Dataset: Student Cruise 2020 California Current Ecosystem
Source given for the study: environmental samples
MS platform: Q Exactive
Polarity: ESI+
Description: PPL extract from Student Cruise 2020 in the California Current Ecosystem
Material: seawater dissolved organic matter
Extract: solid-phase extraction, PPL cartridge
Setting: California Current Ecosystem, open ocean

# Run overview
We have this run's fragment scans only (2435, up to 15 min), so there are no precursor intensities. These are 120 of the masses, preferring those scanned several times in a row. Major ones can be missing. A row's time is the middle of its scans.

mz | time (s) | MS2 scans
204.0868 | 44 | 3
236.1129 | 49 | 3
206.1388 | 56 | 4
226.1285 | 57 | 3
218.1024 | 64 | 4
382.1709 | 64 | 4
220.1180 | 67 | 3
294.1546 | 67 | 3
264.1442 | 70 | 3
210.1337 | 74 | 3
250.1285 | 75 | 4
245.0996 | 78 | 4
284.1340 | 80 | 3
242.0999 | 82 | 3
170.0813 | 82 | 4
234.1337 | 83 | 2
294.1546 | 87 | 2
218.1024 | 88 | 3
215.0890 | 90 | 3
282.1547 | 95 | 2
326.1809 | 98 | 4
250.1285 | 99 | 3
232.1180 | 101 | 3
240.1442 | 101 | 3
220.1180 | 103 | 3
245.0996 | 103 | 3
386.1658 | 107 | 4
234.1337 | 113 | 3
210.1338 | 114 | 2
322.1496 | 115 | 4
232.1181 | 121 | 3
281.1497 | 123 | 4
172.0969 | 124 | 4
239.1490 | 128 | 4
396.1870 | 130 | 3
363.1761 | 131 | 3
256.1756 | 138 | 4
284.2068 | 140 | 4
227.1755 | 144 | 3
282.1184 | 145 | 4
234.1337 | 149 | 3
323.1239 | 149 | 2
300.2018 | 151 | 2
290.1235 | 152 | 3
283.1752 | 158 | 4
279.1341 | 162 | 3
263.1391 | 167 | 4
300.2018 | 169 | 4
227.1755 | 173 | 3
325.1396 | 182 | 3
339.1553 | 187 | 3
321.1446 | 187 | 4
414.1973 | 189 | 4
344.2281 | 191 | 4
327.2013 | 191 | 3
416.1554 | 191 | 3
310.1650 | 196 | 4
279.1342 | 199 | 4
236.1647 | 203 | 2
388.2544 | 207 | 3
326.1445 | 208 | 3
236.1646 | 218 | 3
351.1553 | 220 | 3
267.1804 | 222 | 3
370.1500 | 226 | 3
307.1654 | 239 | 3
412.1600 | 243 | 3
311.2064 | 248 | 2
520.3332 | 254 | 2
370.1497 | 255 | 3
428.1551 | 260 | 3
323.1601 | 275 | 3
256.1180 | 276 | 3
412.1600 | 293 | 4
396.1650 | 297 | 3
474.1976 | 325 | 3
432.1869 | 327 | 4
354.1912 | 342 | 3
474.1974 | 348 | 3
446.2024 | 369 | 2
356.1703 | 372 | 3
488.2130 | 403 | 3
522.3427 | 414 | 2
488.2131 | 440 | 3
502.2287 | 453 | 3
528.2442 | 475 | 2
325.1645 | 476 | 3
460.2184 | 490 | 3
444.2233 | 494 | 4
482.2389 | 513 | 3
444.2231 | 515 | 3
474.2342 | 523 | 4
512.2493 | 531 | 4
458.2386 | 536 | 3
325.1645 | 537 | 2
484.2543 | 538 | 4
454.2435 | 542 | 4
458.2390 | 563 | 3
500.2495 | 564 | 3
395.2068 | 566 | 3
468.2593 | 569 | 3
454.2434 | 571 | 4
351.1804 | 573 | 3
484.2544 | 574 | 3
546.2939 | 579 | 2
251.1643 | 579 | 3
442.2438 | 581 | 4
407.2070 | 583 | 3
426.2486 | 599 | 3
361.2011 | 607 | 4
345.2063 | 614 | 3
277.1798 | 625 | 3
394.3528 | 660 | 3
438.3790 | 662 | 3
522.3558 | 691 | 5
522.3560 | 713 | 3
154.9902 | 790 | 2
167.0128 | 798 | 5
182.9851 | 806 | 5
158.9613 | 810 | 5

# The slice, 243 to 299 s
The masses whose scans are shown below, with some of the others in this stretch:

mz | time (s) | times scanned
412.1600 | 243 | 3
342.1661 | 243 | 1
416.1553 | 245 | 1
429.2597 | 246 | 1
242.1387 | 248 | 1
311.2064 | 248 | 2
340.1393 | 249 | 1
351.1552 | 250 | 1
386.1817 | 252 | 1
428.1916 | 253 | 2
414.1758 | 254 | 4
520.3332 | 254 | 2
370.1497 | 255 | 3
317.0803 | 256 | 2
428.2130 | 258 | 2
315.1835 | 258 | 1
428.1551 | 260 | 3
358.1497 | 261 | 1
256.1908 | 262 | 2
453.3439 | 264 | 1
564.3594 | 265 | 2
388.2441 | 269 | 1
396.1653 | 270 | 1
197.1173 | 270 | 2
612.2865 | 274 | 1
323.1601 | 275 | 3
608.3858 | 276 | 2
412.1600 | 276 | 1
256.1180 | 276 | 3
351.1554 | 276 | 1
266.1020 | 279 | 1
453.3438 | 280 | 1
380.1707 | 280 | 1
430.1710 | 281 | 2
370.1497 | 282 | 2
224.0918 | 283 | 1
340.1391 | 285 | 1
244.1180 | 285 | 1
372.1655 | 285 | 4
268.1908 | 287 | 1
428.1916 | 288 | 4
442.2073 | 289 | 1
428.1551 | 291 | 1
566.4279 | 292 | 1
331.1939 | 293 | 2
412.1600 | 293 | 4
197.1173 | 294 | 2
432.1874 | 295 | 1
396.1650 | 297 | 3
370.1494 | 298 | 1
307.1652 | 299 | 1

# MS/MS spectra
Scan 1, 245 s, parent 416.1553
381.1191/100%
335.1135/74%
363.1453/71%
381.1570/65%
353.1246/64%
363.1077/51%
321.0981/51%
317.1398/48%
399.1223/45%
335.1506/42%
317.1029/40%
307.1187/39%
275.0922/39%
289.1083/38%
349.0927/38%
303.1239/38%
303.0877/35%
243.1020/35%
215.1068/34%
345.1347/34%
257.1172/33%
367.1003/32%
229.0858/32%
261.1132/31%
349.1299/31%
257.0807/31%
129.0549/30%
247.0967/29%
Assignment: Likely formula C18H22O10 ([M+NH4]+, ion C18H26NO10+). Confidence 0.95.
Fragment ions:
381.1191: C18H21O9+
363.1077: C18H19O8+
353.1246: C17H21O8+
349.0927: C17H17O8+
335.1135: C17H19O7+
321.0981: C16H17O7+
317.1029: C17H17O6+
307.1187: C16H19O6+
303.1239: C17H19O5+
303.0877: C16H15O6+
289.1083: C16H17O5+
275.0922: C15H15O5+
261.1132: C15H17O4+
257.1172: C16H17O3+
257.0807: C15H13O4+
247.0967: C14H15O4+
243.1020: C15H15O3+
215.1068: C14H15O2+
129.0549: C6H9O3+

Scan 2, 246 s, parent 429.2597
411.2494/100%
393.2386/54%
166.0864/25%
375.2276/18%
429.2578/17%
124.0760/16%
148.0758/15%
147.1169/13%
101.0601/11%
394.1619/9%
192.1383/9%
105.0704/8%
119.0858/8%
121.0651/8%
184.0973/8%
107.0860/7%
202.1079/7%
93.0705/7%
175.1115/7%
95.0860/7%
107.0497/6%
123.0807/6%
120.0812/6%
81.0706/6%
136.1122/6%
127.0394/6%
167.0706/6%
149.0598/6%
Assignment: Likely formula C21H36N2O7 ([M+H]+, ion C21H37N2O7+). Confidence 0.96.
Fragment ions:
429.2578: precursor
411.2494: C21H35N2O6+
393.2386: C21H33N2O5+
202.1079: C9H16NO4+
192.1383: C12H18NO+
184.0973: C9H14NO3+
175.1115: C12H15O+
167.0706: C9H11O3+
166.0864: C9H12NO2+
149.0598: C9H9O2+
148.0758: C9H10NO+
147.1169: C11H15+
136.1122: C9H14N+
127.0394: C6H7O3+
124.0760: C7H10NO+
123.0807: C8H11O+
121.0651: C8H9O+
120.0812: C8H10N+
119.0858: C9H11+
107.0860: C8H11+
107.0497: C7H7O+
105.0704: C8H9+
101.0601: C5H9O2+
95.0860: C7H11+
93.0705: C7H9+
81.0706: C6H9+

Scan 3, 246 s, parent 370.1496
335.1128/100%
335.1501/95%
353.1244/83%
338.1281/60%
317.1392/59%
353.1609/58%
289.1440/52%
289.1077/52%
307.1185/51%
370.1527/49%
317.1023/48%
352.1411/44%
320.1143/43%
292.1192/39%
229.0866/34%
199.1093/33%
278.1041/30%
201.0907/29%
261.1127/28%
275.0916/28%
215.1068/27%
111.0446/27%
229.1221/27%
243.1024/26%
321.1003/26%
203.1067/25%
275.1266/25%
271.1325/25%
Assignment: Ion formula C17H24NO8+; adduct and structure open. Confidence 0.99.
Fragment ions:
370.1527: precursor
353.1244: C17H21O8+
352.1411: C17H22NO7+
335.1128: C17H19O7+
320.1143: C16H18NO6+
317.1023: C17H17O6+
307.1185: C16H19O6+
292.1192: C15H18NO5+
289.1077: C16H17O5+
278.1041: C14H16NO5+
275.0916: C15H15O5+
261.1127: C15H17O4+
243.1024: C15H15O3+
229.1221: C15H17O2+
229.0866: C14H13O3+
215.1068: C14H15O2+
203.1067: C13H15O2+
201.0907: C13H13O2+
111.0446: C6H7O2+

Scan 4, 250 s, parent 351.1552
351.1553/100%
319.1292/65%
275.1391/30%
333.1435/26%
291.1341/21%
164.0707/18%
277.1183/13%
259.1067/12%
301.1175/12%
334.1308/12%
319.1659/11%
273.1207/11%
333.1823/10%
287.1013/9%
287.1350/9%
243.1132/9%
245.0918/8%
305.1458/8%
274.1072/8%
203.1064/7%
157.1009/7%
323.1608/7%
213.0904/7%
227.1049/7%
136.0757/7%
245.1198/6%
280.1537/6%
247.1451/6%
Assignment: Ion formula C17H23N2O6+; adduct and structure open. Confidence 0.97.
Fragment ions:
351.1553: precursor
323.1608: C16H23N2O5+
319.1292: C16H19N2O5+
291.1341: C15H19N2O4+
277.1183: C14H17N2O4+
275.1391: C15H19N2O3+
273.1207: C12H19NO6+•
259.1067: C11H17NO6+•
247.1451: C14H19N2O2+
243.1132: C14H15N2O2+
203.1064: C13H15O2+
164.0707: C9H10NO2+
157.1009: C12H13+
136.0757: C8H10NO+

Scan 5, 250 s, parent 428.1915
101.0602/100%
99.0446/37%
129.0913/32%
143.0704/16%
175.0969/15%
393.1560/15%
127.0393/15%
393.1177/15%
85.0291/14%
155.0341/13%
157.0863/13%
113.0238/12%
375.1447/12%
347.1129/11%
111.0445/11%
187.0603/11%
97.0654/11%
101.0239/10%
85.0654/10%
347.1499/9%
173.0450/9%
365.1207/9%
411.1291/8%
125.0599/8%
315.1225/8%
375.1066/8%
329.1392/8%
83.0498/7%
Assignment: Likely formula C20H26O9 ([M+NH4]+, ion C20H30NO9+). Confidence 0.84.
Fragment ions:
393.1560: C20H25O8+
375.1447: C20H23O7+
347.1499: C19H23O6+
347.1129: C18H19O7+
329.1392: C19H21O5+
187.0603: C8H11O5+
175.0969: C8H15O4+
173.0450: C7H9O5+
157.0863: C8H13O3+
155.0341: C7H7O4+
143.0704: C7H11O3+
129.0913: C7H13O2+
127.0393: C6H7O3+
125.0599: C7H9O2+
113.0238: C5H5O3+
111.0445: C6H7O2+
101.0602: C5H9O2+
101.0239: C4H5O3+
99.0446: C5H7O2+
97.0654: C6H9O+
85.0654: C5H9O+
85.0291: C4H5O2+
83.0498: C5H7O+

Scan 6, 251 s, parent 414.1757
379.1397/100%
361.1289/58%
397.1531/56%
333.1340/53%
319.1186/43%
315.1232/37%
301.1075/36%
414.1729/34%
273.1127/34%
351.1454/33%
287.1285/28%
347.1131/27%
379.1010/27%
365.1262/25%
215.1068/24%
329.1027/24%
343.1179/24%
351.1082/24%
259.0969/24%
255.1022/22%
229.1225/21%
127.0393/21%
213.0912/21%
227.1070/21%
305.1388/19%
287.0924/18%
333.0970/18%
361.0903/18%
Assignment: Likely formula C19H24O9 ([M+NH4]+, ion C19H28NO9+). Confidence 0.99.
Fragment ions:
414.1729: precursor
379.1397: C19H23O8+
361.1289: C19H21O7+
351.1454: C18H23O7+
351.1082: C17H19O8+
347.1131: C18H19O7+
343.1179: C19H19O6+
333.1340: C18H21O6+
333.0970: C17H17O7+
329.1027: C18H17O6+
319.1186: C17H19O6+
315.1232: C18H19O5+
305.1388: C17H21O5+
301.1075: C17H17O5+
287.1285: C17H19O4+
287.0924: C16H15O5+
273.1127: C16H17O4+
255.1022: C16H15O3+
229.1225: C15H17O2+
227.1070: C15H15O2+
215.1068: C14H15O2+
213.0912: C14H13O2+
127.0393: C6H7O3+

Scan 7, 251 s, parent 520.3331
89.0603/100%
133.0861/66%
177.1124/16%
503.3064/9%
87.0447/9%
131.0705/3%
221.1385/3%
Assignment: Putatively undecaethylene glycol (C22H46O12, [M+NH4]+): OCCOCCOCCOCCOCCOCCOCCOCCOCCOCCOCCO. (Organic oxygen compounds / Organooxygen compounds).
Fragment ions:
503.3064: C22H47O12+
221.1385: C10H21O5+ from *CCOCCOCCOCCOCCO
177.1124: C8H17O4+ from *CCOCCOCCOCCO
133.0861: C6H13O3+ from *CCOCCOCCO
131.0705: C6H11O3+
89.0603: C4H9O2+ from *CCOCCO
87.0447: C4H7O2+

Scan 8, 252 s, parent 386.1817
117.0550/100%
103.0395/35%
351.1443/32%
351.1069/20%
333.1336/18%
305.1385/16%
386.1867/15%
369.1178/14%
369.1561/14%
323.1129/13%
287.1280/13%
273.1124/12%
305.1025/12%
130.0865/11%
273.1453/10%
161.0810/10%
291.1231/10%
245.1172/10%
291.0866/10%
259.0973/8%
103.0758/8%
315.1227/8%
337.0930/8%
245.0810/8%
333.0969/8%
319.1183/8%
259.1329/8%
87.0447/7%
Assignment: Likely formula C18H24O8 ([M+NH4]+, ion C18H28NO8+). Confidence 0.97.
Fragment ions:
386.1867: precursor
369.1561: C18H25O8+
351.1443: C18H23O7+
333.1336: C18H21O6+
323.1129: C16H19O7+
319.1183: C17H19O6+
305.1385: C17H21O5+
305.1025: C16H17O6+
291.1231: C16H19O5+
291.0866: C15H15O6+
287.1280: C17H19O4+
273.1124: C16H17O4+
259.1329: C16H19O3+
259.0973: C15H15O4+
245.1172: C15H17O3+
161.0810: C7H13O4+
117.0550: C5H9O3+
103.0758: C5H11O2+
103.0395: C4H7O3+
87.0447: C4H7O2+

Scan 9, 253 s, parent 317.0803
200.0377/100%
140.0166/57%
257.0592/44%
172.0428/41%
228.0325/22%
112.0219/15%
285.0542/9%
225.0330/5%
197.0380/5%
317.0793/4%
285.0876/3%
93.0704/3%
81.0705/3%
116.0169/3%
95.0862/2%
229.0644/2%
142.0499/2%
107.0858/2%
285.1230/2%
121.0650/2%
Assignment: Likely formula C12H16N2O6S ([M+H]+, ion C12H17N2O6S+). Confidence 0.98. Likely class: Carboxylic acids and derivatives.
Possible structures for C12H16N2O6S [M+H]+ (probability):
COC(=O)CNC(=O)C1CSC2(C(=O)OC)CCC(=O)N12 (in silico): 0.11
none of these: 0.89
Fragment ions:
317.0793: precursor
285.0542: C11H13N2O5S+
257.0592: C10H13N2O4S+
228.0325: C9H10NO4S+
225.0330: C9H9N2O3S+
200.0377: C8H10NO3S+
197.0380: C8H9N2O2S+
172.0428: C7H10NO2S+
140.0166: C6H6NOS+
112.0219: C5H6NS+

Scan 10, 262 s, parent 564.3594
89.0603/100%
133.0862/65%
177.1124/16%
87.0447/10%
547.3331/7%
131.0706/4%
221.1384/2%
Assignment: [M+NH4]+ of dodecaethylene glycol (C24H50O13); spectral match. OCCOCCOCCOCCOCCOCCOCCOCCOCCOCCOCCOCCO A positional isomer or stereoisomer could give the same spectrum.
Fragment ions:
547.3331: C24H51O13+
221.1384: C10H21O5+ from *CCOCCOCCOCCOCCO
177.1124: C8H17O4+ from *CCOCCOCCOCCO
133.0862: C6H13O3+ from *CCOCCOCCO
131.0706: C6H11O3+
89.0603: C4H9O2+ from *CCOCCO
87.0447: C4H7O2+

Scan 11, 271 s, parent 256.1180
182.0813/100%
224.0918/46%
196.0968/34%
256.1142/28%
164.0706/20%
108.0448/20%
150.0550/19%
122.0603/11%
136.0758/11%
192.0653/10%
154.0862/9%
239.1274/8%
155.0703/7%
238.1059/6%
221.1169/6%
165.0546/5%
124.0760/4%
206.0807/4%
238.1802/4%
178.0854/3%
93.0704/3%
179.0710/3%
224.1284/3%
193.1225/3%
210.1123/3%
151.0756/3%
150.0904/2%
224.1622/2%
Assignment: Ion formula C12H18NO5+; adduct and structure open. Confidence 1.00.
Fragment ions:
224.0918: C11H14NO4+
196.0968: C10H14NO3+
192.0653: C10H10NO3+
182.0813: C9H12NO3+
165.0546: C9H9O3+
164.0706: C9H10NO2+
155.0703: C8H11O3+
154.0862: C8H12NO2+
150.0550: C8H8NO2+
136.0758: C8H10NO+
124.0760: C7H10NO+
122.0603: C7H8NO+
108.0448: C6H6NO+

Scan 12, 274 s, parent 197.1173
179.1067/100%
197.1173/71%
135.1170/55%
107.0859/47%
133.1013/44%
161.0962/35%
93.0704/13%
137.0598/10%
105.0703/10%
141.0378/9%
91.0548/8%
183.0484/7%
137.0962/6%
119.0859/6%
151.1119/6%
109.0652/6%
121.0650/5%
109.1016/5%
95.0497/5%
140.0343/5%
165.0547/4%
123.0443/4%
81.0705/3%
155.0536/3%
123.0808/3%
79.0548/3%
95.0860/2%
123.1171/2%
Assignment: Loliolide, C11H16O3, [M+H]+, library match (level 2). SMILES CC1(C)CC(O)CC2(C)OC(=O)C=C12 A positional isomer or stereoisomer could give the same spectrum.
Fragment ions:
197.1173: precursor
179.1067: C11H15O2+
161.0962: C11H13O+
151.1119: C10H15O+
137.0962: C9H13O+
137.0598: C8H9O2+
135.1170: C10H15+
133.1013: C10H13+
123.1171: C9H15+
123.0808: C8H11O+
123.0443: C7H7O2+
121.0650: C8H9O+
119.0859: C9H11+
109.1016: C8H13+
109.0652: C7H9O+
107.0859: C8H11+
105.0703: C8H9+
95.0860: C7H11+
95.0497: C6H7O+
93.0704: C7H9+
91.0548: C7H7+
81.0705: C6H9+
79.0548: C6H7+

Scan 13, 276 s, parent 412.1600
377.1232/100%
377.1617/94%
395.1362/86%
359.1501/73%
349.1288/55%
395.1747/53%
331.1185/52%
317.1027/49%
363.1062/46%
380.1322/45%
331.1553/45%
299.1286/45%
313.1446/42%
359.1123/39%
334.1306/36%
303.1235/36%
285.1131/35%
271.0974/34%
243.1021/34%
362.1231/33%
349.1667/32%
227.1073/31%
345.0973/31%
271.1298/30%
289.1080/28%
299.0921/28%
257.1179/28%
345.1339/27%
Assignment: Ion formula C19H26NO9+; adduct and structure open. Confidence 0.94.
Fragment ions:
377.1232: C19H21O8+
349.1288: C18H21O7+
345.0973: C18H17O7+
331.1185: C18H19O6+
317.1027: C17H17O6+
303.1235: C17H19O5+
299.1286: C18H19O4+
299.0921: C17H15O5+
289.1080: C16H17O5+
285.1131: C17H17O4+
271.0974: C16H15O4+
257.1179: C16H17O3+
243.1021: C15H15O3+
227.1073: C15H15O2+

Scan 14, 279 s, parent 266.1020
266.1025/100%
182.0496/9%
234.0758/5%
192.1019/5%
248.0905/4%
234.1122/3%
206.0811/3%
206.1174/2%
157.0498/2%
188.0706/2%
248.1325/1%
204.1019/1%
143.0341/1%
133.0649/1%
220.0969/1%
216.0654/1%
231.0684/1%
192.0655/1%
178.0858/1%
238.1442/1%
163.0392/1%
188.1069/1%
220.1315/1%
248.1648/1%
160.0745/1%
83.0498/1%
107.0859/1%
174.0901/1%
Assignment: Best ion formula, uncertain: C13H16NO5+.

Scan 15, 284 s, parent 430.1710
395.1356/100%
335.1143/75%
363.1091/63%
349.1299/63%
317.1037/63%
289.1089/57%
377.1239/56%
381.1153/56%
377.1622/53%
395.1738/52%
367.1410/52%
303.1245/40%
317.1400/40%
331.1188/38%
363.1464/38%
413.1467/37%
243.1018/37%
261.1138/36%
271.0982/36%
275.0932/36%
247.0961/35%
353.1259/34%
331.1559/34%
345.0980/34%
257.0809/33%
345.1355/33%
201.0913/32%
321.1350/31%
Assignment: Likely formula C19H24O10 ([M+NH4]+, ion C19H28NO10+). Confidence 0.97.
Fragment ions:
413.1467: C19H25O10+
395.1356: C19H23O9+
377.1239: C19H21O8+
367.1410: C18H23O8+
363.1091: C18H19O8+
349.1299: C18H21O7+
345.0980: C18H17O7+
335.1143: C17H19O7+
331.1188: C18H19O6+
321.1350: C17H21O6+
317.1400: C18H21O5+
317.1037: C17H17O6+
303.1245: C17H19O5+
289.1089: C16H17O5+
271.0982: C16H15O4+
261.1138: C15H17O4+
201.0913: C13H13O2+

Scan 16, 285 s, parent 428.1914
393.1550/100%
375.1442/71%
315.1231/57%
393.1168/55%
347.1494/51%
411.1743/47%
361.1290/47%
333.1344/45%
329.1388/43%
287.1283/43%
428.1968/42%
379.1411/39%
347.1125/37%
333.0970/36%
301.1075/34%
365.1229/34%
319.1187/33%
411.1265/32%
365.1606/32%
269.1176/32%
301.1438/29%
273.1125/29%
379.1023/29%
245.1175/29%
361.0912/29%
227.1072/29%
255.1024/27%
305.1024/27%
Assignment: Likely formula C20H26O9 ([M+NH4]+, ion C20H30NO9+). Confidence 0.99.
Fragment ions:
428.1968: precursor
393.1550: C20H25O8+
379.1411: C19H23O8+
375.1442: C20H23O7+
365.1606: C19H25O7+
361.1290: C19H21O7+
347.1494: C19H23O6+
333.1344: C18H21O6+
333.0970: C17H17O7+
329.1388: C19H21O5+
319.1187: C17H19O6+
315.1231: C18H19O5+
301.1438: C18H21O4+
301.1075: C17H17O5+
287.1283: C17H19O4+
269.1176: C17H17O3+
245.1175: C15H17O3+
227.1072: C15H15O2+

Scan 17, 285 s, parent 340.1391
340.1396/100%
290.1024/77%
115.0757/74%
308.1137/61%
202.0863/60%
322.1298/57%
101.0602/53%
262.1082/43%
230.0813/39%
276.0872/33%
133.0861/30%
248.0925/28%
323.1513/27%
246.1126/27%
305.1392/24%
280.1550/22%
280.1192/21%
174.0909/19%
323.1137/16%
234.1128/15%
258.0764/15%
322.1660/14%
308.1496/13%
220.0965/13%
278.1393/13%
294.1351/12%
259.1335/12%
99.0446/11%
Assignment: Ion formula C16H22NO7+; adduct and structure open. Confidence 1.00.
Fragment ions:
340.1396: precursor
323.1137: C16H19O7+
322.1298: C16H20NO6+
308.1137: C15H18NO6+
294.1351: C15H20NO5+
290.1024: C15H16NO5+
280.1192: C14H18NO5+
278.1393: C15H20NO4+
276.0872: C14H14NO5+
262.1082: C14H16NO4+
258.0764: C14H12NO4+
248.0925: C13H14NO4+
246.1126: C14H16NO3+
234.1128: C13H16NO3+
230.0813: C13H12NO3+
202.0863: C12H12NO2+
133.0861: C6H13O3+
115.0757: C6H11O2+
101.0602: C5H9O2+
99.0446: C5H7O2+

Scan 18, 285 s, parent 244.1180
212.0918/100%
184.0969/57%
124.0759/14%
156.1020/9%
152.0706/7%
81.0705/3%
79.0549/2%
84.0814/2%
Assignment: Likely formula C11H17NO5 ([M+H]+, ion C11H18NO5+). Confidence 0.97.
Fragment ions:
212.0918: C10H14NO4+
184.0969: C9H14NO3+
156.1020: C8H14NO2+
152.0706: C8H10NO2+
124.0759: C7H10NO+

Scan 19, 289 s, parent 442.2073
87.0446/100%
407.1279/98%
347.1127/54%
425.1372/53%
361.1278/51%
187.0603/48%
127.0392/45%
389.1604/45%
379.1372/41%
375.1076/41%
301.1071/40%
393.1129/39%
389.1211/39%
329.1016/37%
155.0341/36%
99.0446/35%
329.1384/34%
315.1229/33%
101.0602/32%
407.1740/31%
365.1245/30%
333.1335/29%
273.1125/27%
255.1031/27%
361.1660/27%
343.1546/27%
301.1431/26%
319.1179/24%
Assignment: Likely formula C21H28O9 ([M+NH4]+, ion C21H32NO9+). Confidence 0.94.
Fragment ions:
389.1604: C21H25O7+
365.1245: C18H21O8+
361.1660: C20H25O6+
347.1127: C18H19O7+
343.1546: C20H23O5+
333.1335: C18H21O6+
315.1229: C18H19O5+
187.0603: C8H11O5+
155.0341: C7H7O4+
127.0392: C6H7O3+
101.0602: C5H9O2+
99.0446: C5H7O2+
87.0446: C4H7O2+

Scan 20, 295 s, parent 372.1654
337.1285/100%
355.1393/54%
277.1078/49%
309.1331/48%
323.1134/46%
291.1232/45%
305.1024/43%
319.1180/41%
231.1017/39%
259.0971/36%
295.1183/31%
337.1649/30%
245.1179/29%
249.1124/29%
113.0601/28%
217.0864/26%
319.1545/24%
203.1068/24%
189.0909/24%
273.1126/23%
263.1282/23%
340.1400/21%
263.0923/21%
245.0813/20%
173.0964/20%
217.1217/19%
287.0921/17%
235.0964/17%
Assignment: Ion formula C17H26NO8+; adduct and structure open. Confidence 1.00.
Fragment ions:
355.1393: C17H23O8+
340.1400: C16H22NO7+
337.1285: C17H21O7+
323.1134: C16H19O7+
319.1180: C17H19O6+
305.1024: C16H17O6+
295.1183: C15H19O6+
291.1232: C16H19O5+
287.0921: C16H15O5+
277.1078: C15H17O5+
273.1126: C16H17O4+
263.1282: C15H19O4+
263.0923: C14H15O5+
259.0971: C15H15O4+
249.1124: C14H17O4+
245.1179: C15H17O3+
245.0813: C14H13O4+
235.0964: C13H15O4+
231.1017: C14H15O3+
203.1068: C13H15O2+
189.0909: C12H13O2+
173.0964: C12H13O+
113.0601: C6H9O2+

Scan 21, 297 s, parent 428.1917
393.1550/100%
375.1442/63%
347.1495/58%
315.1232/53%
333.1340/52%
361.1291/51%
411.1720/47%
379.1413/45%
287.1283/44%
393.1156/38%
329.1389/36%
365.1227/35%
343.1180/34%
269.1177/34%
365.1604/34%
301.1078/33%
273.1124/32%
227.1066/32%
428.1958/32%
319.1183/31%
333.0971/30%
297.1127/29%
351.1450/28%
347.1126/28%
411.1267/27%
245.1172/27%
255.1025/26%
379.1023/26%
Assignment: Likely formula C20H26O9 ([M+NH4]+, ion C20H30NO9+). Confidence 0.97.
Fragment ions:
428.1958: precursor
393.1550: C20H25O8+
375.1442: C20H23O7+
365.1604: C19H25O7+
361.1291: C19H21O7+
351.1450: C18H23O7+
347.1495: C19H23O6+
343.1180: C19H19O6+
333.1340: C18H21O6+
333.0971: C17H17O7+
329.1389: C19H21O5+
319.1183: C17H19O6+
315.1232: C18H19O5+
301.1078: C17H17O5+
297.1127: C18H17O4+
287.1283: C17H19O4+
269.1177: C17H17O3+
245.1172: C15H17O3+
227.1066: C15H15O2+

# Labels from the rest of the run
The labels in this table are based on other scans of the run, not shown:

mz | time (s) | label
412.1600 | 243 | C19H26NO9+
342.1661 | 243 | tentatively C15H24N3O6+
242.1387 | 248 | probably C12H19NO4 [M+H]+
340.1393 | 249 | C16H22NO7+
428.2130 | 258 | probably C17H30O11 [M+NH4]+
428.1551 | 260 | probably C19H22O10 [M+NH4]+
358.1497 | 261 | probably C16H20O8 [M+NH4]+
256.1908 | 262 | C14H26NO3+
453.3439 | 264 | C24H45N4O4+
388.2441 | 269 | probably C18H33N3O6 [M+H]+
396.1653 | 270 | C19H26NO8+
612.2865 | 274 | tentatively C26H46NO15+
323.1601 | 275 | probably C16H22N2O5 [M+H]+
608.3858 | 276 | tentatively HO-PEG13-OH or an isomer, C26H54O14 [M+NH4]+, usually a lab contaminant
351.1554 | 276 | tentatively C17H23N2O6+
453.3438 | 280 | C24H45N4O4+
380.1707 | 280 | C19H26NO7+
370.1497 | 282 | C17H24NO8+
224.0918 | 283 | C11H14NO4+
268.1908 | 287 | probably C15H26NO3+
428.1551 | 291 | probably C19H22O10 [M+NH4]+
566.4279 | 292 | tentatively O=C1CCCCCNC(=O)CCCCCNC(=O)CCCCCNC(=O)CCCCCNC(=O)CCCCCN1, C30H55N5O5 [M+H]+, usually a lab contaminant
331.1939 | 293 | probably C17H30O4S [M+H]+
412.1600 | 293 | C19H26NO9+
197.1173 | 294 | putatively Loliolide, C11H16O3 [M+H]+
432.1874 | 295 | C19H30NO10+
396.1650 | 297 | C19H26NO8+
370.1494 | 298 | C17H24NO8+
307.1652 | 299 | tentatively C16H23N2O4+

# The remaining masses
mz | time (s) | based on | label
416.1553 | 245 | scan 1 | probably C18H22O10 [M+NH4]+
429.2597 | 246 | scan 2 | probably C21H36N2O7 [M+H]+
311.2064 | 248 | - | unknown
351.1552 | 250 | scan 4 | C17H23N2O6+
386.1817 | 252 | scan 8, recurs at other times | probably C18H24O8 [M+NH4]+ (perhaps background, or a peak's tail)
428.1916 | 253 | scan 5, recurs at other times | probably C20H26O9 [M+NH4]+ (perhaps background, or a peak's tail)
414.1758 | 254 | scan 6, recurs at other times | probably C19H24O9 [M+NH4]+ (perhaps background, or a peak's tail)
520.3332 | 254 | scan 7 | putatively undecaethylene glycol, C22H46O12 [M+NH4]+, usually a lab contaminant
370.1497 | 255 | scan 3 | C17H24NO8+
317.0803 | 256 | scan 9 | probably C12H16N2O6S [M+H]+
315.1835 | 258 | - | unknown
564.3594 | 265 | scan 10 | putatively dodecaethylene glycol, C24H50O13 [M+NH4]+, usually a lab contaminant
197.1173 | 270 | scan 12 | putatively Loliolide, C11H16O3 [M+H]+
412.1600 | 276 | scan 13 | C19H26NO9+
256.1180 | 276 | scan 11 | C12H18NO5+
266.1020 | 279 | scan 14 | tentatively C13H16NO5+
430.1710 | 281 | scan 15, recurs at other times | probably C19H24O10 [M+NH4]+ (perhaps background, or a peak's tail)
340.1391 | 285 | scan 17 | C16H22NO7+
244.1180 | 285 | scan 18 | probably C11H17NO5 [M+H]+
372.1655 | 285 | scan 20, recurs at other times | C17H26NO8+ (perhaps background, or a peak's tail)
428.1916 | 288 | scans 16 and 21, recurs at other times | probably C20H26O9 [M+NH4]+ (perhaps background, or a peak's tail)
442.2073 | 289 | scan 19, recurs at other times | probably C21H28O9 [M+NH4]+ (perhaps background, or a peak's tail)